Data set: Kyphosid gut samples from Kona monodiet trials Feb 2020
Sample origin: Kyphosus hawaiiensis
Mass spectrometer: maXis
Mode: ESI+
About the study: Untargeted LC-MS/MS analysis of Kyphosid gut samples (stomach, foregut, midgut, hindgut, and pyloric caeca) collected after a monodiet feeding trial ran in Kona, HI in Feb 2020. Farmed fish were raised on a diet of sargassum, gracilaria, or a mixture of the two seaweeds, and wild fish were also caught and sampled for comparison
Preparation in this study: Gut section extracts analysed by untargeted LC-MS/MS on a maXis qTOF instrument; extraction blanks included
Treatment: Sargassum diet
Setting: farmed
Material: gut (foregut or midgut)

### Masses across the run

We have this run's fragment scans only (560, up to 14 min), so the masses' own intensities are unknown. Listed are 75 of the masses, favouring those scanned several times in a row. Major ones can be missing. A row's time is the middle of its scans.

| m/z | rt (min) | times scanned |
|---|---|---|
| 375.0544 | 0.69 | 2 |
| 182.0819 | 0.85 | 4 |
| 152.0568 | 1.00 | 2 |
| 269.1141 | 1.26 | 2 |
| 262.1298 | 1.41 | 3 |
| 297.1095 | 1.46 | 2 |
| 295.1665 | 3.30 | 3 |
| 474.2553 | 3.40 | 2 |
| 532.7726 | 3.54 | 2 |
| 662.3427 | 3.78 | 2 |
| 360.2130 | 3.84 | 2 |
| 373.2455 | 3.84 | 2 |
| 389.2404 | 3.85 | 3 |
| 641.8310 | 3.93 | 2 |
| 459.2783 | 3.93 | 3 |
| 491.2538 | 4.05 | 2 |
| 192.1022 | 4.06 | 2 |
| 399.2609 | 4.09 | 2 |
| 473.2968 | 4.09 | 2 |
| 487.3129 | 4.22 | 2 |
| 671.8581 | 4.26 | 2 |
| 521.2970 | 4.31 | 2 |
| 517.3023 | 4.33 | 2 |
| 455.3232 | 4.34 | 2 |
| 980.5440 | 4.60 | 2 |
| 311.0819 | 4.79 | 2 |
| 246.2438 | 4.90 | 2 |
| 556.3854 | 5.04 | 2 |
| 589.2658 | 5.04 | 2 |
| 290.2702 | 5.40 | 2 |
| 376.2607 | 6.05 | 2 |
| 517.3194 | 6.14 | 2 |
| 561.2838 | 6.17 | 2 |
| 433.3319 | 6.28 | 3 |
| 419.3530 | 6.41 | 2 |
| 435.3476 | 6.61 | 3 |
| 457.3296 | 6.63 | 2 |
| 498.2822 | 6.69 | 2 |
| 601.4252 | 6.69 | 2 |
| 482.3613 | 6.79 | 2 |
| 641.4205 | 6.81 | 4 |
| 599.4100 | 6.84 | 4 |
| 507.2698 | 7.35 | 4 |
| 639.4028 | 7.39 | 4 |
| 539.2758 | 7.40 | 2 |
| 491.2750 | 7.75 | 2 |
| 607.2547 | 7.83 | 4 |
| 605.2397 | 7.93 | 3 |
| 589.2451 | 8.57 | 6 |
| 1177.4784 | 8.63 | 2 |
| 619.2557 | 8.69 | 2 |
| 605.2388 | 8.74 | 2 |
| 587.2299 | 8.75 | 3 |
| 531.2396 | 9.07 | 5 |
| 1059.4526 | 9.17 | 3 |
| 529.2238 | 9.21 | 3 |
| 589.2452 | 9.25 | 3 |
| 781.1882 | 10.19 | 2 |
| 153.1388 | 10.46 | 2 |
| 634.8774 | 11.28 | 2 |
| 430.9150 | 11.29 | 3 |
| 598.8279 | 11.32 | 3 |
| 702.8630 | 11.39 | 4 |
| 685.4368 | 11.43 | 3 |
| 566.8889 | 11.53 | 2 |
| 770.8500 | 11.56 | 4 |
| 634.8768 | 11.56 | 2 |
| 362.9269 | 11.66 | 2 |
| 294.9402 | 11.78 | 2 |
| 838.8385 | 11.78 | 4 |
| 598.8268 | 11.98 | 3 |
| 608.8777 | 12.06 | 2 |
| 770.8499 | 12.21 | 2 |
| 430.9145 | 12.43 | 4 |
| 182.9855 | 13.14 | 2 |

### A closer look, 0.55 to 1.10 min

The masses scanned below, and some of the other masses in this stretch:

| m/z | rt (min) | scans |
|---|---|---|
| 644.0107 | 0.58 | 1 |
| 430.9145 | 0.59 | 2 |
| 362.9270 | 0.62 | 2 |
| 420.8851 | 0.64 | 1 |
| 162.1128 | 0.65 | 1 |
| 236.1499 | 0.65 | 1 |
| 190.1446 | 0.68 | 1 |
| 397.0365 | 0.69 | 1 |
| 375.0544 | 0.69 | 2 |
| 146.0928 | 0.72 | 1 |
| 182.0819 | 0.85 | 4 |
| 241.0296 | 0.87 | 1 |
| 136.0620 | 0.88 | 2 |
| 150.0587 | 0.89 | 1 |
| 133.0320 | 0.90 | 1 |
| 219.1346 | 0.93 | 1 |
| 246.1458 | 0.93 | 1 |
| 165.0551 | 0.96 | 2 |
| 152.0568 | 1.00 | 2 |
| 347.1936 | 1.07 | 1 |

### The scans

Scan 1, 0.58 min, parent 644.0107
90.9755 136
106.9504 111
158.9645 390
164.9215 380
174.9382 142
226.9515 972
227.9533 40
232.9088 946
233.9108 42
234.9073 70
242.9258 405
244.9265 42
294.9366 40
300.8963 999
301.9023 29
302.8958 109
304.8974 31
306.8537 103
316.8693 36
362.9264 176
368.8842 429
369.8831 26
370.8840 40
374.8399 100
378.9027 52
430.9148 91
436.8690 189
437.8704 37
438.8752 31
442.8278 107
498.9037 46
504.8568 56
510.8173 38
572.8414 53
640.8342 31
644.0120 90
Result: Likely inorganic or metal-containing ion.

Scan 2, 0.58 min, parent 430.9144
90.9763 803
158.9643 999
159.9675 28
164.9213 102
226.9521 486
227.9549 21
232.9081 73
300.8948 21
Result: Likely salt cluster ion.

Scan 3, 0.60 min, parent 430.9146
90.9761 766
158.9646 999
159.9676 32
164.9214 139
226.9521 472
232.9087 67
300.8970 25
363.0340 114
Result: Likely salt cluster ion.

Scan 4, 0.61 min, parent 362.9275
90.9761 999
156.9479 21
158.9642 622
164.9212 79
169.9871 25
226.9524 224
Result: Likely salt cluster ion.

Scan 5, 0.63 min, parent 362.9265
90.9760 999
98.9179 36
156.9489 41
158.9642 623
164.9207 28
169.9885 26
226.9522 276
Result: Likely salt cluster ion.

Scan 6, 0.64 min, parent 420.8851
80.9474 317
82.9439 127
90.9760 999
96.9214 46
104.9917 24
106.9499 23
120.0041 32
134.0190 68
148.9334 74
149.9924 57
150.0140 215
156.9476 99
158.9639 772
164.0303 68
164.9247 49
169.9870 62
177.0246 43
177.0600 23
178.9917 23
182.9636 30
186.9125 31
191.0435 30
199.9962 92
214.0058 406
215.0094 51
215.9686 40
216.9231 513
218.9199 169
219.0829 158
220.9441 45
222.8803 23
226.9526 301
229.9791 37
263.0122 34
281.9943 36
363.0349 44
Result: Likely inorganic or metal-containing ion.

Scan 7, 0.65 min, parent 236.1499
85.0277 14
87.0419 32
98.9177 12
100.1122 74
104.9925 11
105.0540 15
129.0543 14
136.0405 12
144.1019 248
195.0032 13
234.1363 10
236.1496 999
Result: Best ion formula, uncertain: C10H22NO5+.
Possible structures for C10H22NO5 [M]+ (probability):
C[N+](C)(C)CC(O)CC(=O)OCC(O)CO (in silico) (0.10)
other (0.90)
Peak assignments:
m/z 85.0277 C4H5O2+
m/z 100.1122 C6H14N+
m/z 105.0540 C4H9O3+
m/z 129.0543 C6H9O3+
m/z 144.1019 C7H14NO2+ loss of C3H8O3
m/z 236.1496 C10H22NO5+ precursor

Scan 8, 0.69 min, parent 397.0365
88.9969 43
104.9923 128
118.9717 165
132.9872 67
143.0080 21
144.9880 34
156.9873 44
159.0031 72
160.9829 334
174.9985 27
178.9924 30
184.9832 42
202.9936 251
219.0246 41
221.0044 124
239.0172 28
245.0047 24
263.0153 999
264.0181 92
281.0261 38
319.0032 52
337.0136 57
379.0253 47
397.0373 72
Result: Neutral losses: C6H8O6 to 221.0044. Tentative formulas, best first: C11H13N2O14+, score 0.59. If right, neutral C11H12N2O14, [M+H]+. Under C11H13N2O14+: peaks explained: 379.0253 C11H11N2O13+, 337.0136 C9H9N2O12+, 319.0032 C9H7N2O11+, 263.0153 C7H7N2O9+, 221.0044 C5H5N2O8+, 219.0246 C6H7N2O7+, 202.9936 C5H3N2O7+, 160.9829 C3HN2O6+, 159.0031 C4H3N2O5+, 156.9873 C4HN2O5+, 132.9872 C2HN2O5+. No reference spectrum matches.

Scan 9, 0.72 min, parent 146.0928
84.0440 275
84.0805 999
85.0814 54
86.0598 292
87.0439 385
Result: Likely formula C5H11N3O2 ([M+H]+, ion C5H12N3O2+).

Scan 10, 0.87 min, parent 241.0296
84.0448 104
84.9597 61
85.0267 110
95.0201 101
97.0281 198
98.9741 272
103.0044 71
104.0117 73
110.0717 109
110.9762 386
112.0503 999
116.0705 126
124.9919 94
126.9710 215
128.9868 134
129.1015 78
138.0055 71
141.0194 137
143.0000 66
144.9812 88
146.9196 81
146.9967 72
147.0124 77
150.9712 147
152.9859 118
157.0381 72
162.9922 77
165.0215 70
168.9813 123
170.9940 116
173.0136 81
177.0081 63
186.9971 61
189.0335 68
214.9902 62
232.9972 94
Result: Small ions: 84.0448 C4H6NO+. No confident formula. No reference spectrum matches.

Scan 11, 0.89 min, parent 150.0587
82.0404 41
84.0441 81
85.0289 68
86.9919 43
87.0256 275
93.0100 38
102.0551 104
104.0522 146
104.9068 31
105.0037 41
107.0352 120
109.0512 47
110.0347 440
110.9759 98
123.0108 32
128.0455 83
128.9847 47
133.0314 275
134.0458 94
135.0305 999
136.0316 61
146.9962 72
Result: Ion formula C5H12NO2S+; adduct and structure open. Much of the strong signal is not assigned to this ion.

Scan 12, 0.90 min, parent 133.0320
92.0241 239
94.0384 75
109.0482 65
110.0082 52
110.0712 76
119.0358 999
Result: Best ion formula, uncertain: C5H9O2S+. Another ion of the same compound would help confirm this. Much of the strong signal is not assigned to this ion.

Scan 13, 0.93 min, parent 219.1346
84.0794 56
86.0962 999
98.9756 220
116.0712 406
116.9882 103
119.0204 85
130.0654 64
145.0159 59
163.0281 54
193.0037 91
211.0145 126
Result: Best ion formula, uncertain: C9H19N2O4+. Class: Carboxylic acids and derivatives.
Possible structures for C9H18N2O4 [M+H]+ (probability):
Serylleucine, CC(C)CC(NC(=O)C(N)CO)C(=O)O (0.09)
isoleucylserine, CCC(C)C(N)C(=O)NC(CO)C(=O)O (0.04)
other (0.87)
Peak assignments:
m/z 86.0962 C5H12N+
m/z 116.0712 C5H10NO2+
m/z 130.0654 C9H8N+

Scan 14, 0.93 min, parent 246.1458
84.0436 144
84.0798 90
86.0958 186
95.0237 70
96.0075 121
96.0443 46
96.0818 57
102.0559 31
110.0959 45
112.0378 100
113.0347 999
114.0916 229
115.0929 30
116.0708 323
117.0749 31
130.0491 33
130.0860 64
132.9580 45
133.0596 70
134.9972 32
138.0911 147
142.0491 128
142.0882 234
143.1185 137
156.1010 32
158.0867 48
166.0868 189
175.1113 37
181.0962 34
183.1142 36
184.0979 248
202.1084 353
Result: Small ions: 166.0868 C9H12NO2+, 143.1185 C7H15N2O+, 142.0491 C6H8NO3+, 116.0708 C5H10NO2+, 114.0916 C6H12NO+, 113.0347 C4H5N2O2+, 96.0075 C4H2NO2+, 86.0958 C5H12N+, 84.0436 C4H6NO+. Commonly read as 86.0958 (leucine or isoleucine immonium), though other structures fit. Tentative formulas, best first: C10H20N3O4+, score 0.33. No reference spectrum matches.

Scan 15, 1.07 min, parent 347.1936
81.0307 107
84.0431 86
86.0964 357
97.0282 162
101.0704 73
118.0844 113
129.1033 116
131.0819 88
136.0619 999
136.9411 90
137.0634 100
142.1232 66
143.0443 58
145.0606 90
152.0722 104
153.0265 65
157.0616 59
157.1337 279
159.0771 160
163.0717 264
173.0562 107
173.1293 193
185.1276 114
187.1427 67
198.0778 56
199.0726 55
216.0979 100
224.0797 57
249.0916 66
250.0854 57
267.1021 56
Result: Small ions: 157.1337 C8H17N2O+, 145.0606 C5H9N2O3+, 143.0443 C5H7N2O3+, 142.1232 C8H16NO+, 101.0704 C4H9N2O+, 86.0964 C5H12N+. Commonly read as 86.0964 (leucine or isoleucine immonium), though other structures fit. No confident formula. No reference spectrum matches.

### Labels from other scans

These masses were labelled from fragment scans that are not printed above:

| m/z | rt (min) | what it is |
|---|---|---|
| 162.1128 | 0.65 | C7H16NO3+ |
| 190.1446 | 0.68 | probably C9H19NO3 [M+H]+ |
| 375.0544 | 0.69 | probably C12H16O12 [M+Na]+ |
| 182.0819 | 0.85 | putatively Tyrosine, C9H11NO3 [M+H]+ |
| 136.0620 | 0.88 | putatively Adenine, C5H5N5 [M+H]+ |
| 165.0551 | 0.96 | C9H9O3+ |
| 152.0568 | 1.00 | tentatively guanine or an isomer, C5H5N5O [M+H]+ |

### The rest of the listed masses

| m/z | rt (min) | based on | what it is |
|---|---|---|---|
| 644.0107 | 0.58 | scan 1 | probably an inorganic or metal-containing ion |
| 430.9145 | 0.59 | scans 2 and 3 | probably a salt cluster ion |
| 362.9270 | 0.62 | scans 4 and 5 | probably a salt cluster ion |
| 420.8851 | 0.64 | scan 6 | probably an inorganic or metal-containing ion |
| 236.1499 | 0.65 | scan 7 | tentatively C10H22NO5+ |
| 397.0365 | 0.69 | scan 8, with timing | probably [M+2Na-H]+ of the molecule that gives 375.0544 (C12H16O12) |
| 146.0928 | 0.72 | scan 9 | probably C5H11N3O2 [M+H]+ |
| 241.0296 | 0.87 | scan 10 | not assigned |
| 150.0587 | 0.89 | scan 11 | probably C5H12NO2S+ (the spectrum may be mixed) |
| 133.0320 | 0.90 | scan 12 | tentatively C5H9O2S+ (the spectrum may be mixed) |
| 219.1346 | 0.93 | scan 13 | tentatively C9H19N2O4+ |
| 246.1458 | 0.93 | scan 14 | not assigned |
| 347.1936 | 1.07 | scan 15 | not assigned |

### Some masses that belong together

- At 0.69 min, 2 masses probably come from one molecule, C12H16O12: 375.0544 [M+Na]+ and 397.0365 [M+2Na-H]+.